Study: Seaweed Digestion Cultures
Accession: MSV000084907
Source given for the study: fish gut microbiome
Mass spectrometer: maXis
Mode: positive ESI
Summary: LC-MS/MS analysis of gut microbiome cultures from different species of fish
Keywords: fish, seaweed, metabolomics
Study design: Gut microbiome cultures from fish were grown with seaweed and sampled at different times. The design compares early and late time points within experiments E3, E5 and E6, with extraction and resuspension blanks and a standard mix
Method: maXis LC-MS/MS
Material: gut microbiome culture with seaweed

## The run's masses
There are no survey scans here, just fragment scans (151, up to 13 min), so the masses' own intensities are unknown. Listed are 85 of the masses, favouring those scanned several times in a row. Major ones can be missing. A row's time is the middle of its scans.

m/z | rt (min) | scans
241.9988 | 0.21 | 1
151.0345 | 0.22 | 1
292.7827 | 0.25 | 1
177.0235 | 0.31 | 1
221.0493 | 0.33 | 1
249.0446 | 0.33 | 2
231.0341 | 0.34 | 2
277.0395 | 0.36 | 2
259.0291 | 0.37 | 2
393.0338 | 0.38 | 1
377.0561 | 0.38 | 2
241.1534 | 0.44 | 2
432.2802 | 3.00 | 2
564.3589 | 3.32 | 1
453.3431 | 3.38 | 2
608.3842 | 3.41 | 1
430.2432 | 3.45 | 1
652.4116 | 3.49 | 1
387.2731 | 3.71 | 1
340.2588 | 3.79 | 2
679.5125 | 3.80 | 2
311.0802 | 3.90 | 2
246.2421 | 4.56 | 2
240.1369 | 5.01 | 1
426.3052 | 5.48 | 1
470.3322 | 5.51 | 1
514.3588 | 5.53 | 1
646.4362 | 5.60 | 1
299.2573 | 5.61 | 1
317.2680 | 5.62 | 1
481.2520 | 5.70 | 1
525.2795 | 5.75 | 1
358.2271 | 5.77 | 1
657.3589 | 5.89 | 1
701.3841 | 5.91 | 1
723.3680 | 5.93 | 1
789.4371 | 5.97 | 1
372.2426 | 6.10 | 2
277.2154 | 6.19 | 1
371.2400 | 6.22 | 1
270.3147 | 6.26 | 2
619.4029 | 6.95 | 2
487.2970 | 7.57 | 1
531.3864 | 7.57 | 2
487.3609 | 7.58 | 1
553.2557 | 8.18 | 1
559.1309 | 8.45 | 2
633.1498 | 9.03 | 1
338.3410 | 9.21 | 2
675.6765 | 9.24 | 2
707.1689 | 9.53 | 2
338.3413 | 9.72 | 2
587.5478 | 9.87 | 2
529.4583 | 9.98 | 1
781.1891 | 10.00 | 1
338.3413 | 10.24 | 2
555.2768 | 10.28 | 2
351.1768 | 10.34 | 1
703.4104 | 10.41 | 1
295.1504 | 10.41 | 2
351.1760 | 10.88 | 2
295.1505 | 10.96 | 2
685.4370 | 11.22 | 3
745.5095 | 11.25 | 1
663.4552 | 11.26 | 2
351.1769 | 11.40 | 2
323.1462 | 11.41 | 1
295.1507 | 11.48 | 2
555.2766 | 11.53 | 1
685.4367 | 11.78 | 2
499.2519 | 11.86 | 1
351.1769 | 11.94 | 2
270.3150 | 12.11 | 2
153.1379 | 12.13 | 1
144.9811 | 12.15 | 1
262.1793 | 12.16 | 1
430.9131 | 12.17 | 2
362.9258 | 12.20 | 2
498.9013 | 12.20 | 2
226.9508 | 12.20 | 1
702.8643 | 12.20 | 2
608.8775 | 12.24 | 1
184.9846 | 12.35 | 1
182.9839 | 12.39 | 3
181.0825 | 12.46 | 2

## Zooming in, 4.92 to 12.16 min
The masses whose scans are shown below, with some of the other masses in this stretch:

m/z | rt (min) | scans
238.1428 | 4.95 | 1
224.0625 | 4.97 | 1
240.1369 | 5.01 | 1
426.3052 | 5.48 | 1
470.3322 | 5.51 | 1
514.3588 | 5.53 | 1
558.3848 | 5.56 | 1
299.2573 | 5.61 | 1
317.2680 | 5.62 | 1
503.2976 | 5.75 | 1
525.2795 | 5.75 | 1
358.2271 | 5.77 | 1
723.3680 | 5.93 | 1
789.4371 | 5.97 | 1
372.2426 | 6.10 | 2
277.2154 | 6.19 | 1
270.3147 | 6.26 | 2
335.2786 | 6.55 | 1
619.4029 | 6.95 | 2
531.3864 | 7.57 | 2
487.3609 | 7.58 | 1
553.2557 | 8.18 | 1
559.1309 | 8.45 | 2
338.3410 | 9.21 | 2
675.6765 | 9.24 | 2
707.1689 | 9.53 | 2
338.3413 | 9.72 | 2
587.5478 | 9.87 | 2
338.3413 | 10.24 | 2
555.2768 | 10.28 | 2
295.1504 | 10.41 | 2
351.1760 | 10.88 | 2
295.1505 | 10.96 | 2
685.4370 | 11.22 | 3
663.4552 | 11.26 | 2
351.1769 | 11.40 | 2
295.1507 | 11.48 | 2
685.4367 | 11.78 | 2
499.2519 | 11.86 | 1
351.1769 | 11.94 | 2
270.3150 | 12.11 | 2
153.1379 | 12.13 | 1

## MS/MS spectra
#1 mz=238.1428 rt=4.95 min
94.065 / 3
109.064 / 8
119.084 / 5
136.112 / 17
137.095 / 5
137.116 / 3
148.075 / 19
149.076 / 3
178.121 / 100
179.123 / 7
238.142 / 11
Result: Neutral losses: C2H4O2 to 178.121. Fragment formulas: 148.075 C9H10NO+, 137.095 C9H13O+, 136.112 C9H14N+, 109.064 C7H9O+. Ion C13H20NO3+, likely [M+H]+ of C13H19NO3; structure open.

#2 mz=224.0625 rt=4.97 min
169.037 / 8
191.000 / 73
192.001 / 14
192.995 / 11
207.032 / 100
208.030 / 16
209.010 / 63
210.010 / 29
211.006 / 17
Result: Likely metal adduct ion.

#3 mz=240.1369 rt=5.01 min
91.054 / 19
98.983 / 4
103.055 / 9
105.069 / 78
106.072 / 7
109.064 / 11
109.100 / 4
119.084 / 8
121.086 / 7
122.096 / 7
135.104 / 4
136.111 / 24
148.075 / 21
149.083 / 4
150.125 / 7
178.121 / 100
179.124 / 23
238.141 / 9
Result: Ion C16H18NO+, likely [M+H]+ of C16H17NO; structure open.
Ranked candidates for C16H17NO [M+H]+:
  2-phenyl-N-(2-phenylethyl)acetamide, O=C(Cc1ccccc1)NCCc1ccccc1 (22%)
  something else (78%)

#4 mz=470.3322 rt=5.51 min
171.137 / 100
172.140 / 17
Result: [M+NH4]+ of C22H44O9, probably CCCCCCCC(=O)OCCOCCOCCOCCOCCOCCOCCO. Likely class: Fatty Acyls.
Ranked candidates for C22H44O9 [M+NH4]+:
  CCCCCCCC(=O)OCCOCCOCCOCCOCCOCCOCCO (72%)
  something else (28%)

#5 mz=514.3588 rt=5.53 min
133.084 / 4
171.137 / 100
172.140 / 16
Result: [M+NH4]+ of C24H48O10; best candidate, uncertain: CCCCCCCC(=O)OCCOCCOCCOCCOCCOCCOCCOCCO. This scan alone may not settle the call.
Ranked candidates for C24H48O10 [M+NH4]+:
  CCCCCCCC(=O)OCCOCCOCCOCCOCCOCCOCCOCCO (64%)
  something else (36%)

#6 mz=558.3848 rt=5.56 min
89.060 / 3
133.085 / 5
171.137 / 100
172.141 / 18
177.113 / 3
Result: [M+NH4]+ of C26H52O11, probably CCCCCCCC(=O)OCCOCCOCCOCCOCCOCCOCCOCCOCCO. Likely class: Fatty Acyls.
Ranked candidates for C26H52O11 [M+NH4]+:
  CCCCCCCC(=O)OCCOCCOCCOCCOCCOCCOCCOCCOCCO (73%)
  CCCCC(CC)C(=O)OCCOCCOCCOCCOCCOCCOCCOCCOCCO (5%)
  something else (22%)

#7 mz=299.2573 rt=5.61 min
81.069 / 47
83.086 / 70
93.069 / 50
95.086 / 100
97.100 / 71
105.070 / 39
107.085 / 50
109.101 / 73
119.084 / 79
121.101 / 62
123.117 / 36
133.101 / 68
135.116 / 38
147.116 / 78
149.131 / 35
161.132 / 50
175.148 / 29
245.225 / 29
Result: Neutral losses: 3 H2O to 245.225. A weak lead: FA 18:1;O, C18H34O3, [M+H]+.

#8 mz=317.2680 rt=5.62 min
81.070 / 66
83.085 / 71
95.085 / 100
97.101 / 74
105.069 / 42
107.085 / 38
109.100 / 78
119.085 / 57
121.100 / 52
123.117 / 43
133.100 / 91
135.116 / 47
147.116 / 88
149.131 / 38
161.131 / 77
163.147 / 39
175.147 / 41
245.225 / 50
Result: Ion C18H37O4+, likely [M+H]+ of C18H36O4; structure open. Likely class: Fatty Acyls.

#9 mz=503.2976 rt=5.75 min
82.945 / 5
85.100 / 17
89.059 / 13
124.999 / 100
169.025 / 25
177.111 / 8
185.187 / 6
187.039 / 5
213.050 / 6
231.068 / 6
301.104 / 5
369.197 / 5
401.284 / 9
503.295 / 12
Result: [M+H]+ of C22H47O10P; a weak lead is CCCCCCCCCCOCCOCCOCCOCCOCCOCCOP(=O)(O)O or something close to it.

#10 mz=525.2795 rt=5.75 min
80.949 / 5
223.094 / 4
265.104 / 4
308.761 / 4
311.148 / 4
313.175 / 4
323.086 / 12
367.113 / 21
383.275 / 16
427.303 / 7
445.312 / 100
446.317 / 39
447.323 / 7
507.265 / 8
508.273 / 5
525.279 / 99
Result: Appears at about the same time as scan 9, and the two masses fit one molecule, C22H47O10P, as [M+H]+ there and [M+Na]+ here. Neutral losses: HPO3 to 445.312. Fragments: 445.312 C22H46NaO7+, 383.275 C20H40NaO5+, 367.113 C12H25NaO9P+. [M+Na]+ of C22H47O10P; a weak lead is CCCCCCCCCCOCCOCCOCCOCCOCCOCCOP(=O)(O)O or something close to it.

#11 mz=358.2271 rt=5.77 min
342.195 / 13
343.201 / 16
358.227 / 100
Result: The ion is C24H28N3+.

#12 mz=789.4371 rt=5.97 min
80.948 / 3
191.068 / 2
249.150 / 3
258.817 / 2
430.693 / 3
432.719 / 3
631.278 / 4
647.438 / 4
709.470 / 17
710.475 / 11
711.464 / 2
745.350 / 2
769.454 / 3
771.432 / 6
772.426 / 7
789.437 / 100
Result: Neutral losses: H2O to 771.432, HPO3 to 709.470. No confident formula. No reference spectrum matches.

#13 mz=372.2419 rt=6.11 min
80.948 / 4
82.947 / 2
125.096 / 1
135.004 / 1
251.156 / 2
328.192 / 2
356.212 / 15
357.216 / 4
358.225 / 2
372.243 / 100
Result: [M]+, C25H30N3, CN(C)c1ccc(C(=C2C=CC(=[N+](C)C)C=C2)c2ccc(N(C)C)cc2)cc1, Gentian violet cation [level 2]. Belongs to Benzenoids / Benzene and substituted derivatives.

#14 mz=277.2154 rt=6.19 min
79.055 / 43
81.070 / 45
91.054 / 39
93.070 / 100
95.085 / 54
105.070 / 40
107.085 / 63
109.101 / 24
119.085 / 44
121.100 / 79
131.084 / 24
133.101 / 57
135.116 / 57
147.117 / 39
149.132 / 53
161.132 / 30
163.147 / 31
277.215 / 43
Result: Peaks explained: 133.101 C10H13+, 121.100 C9H13+, 107.085 C8H11+, 93.070 C7H9+. The ion is C18H29O2+.

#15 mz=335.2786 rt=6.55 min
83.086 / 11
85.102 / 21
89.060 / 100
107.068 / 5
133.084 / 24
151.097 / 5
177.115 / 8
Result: Ion C18H39O5+, likely [M+H]+ of C18H38O5; structure open. Likely class: Organooxygen compounds.

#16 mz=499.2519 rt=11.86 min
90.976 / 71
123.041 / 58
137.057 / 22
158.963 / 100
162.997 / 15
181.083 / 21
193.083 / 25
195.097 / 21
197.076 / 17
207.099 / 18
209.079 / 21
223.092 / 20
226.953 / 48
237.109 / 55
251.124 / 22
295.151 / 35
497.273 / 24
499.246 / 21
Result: Fragment formulas: 295.151 C14H24NaO5+, 237.109 C11H18NaO4+, 123.041 C5H8NaO2+. Tentative composition C23H40NaO10+.

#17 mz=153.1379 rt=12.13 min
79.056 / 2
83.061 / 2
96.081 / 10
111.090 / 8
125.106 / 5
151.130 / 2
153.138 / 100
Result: Assigned ions: 125.106 C7H13N2+, 111.090 C6H11N2+, 96.081 C6H10N+. The ion is C9H17N2+. Likely class: Azepanes.

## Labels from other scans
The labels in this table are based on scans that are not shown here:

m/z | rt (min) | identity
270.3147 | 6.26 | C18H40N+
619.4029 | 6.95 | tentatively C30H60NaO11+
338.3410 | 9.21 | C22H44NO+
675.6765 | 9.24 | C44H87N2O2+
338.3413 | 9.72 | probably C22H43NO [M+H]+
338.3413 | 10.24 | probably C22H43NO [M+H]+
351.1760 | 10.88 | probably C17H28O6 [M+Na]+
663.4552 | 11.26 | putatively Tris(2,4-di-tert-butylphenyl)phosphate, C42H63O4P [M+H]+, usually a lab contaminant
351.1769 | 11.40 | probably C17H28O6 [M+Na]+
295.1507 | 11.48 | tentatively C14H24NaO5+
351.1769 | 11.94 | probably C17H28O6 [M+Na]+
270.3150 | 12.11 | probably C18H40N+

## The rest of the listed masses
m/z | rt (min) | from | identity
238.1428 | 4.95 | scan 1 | probably C13H19NO3 [M+H]+
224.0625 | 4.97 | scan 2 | probably a metal adduct ion
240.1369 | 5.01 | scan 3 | probably C16H17NO [M+H]+
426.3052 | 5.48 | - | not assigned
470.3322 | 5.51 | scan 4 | likely CCCCCCCC(=O)OCCOCCOCCOCCOCCOCCOCCO, C22H44O9 [M+NH4]+, usually a lab contaminant
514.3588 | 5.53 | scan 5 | tentatively CCCCCCCC(=O)OCCOCCOCCOCCOCCOCCOCCOCCO, C24H48O10 [M+NH4]+, usually a lab contaminant
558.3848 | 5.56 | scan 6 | likely CCCCCCCC(=O)OCCOCCOCCOCCOCCOCCOCCOCCOCCO, C26H52O11 [M+NH4]+, usually a lab contaminant
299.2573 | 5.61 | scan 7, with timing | tentatively FA 18:1;O, C18H34O3 [M+H]+, though it may just be [M+H-H2O]+ of the molecule that gives 317.2680 (C18H36O4)
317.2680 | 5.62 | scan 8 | probably C18H36O4 [M+H]+
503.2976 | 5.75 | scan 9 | tentatively CCCCCCCCCCOCCOCCOCCOCCOCCOCCOP(=O)(O)O or an isomer, C22H47O10P [M+H]+, usually a lab contaminant
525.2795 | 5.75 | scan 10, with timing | probably [M+Na]+ of the molecule that gives 503.2976 (tentatively CCCCCCCCCCOCCOCCOCCOCCOCCOCCOP(=O)(O)O or an isomer), usually a lab contaminant
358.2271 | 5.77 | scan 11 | probably C24H28N3+
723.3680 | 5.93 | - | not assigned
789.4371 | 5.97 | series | probably an ethoxylated polymer, in a series with steps of C2H4O
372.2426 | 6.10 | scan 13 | putatively Gentian violet cation, C25H30N3 [M]+, usually a lab contaminant
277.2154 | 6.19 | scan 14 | C18H29O2+
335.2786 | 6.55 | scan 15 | probably C18H38O5 [M+H]+
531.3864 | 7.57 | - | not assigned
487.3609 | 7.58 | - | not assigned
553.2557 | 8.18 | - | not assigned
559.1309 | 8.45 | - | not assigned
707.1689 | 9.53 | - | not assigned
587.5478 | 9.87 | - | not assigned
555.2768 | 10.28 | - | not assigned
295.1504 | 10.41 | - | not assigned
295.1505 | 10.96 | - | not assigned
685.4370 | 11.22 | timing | probably [M+Na]+ of the molecule that gives 663.4552 (putatively Tris(2,4-di-tert-butylphenyl)phosphate), usually a lab contaminant
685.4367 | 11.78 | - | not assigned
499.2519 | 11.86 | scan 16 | tentatively C23H40NaO10+
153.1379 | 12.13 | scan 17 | C9H17N2+

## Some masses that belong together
- At 5.75 min, 2 masses probably come from one molecule, tentatively CCCCCCCCCCOCCOCCOCCOCCOCCOCCOP(=O)(O)O or an isomer (C22H47O10P), usually a lab contaminant: 503.2976 [M+H]+ and 525.2795 [M+Na]+.
- At 11.26 min, 2 masses probably come from one molecule, putatively Tris(2,4-di-tert-butylphenyl)phosphate (C42H63O4P), usually a lab contaminant: 663.4552 [M+H]+ and 685.4370 [M+Na]+.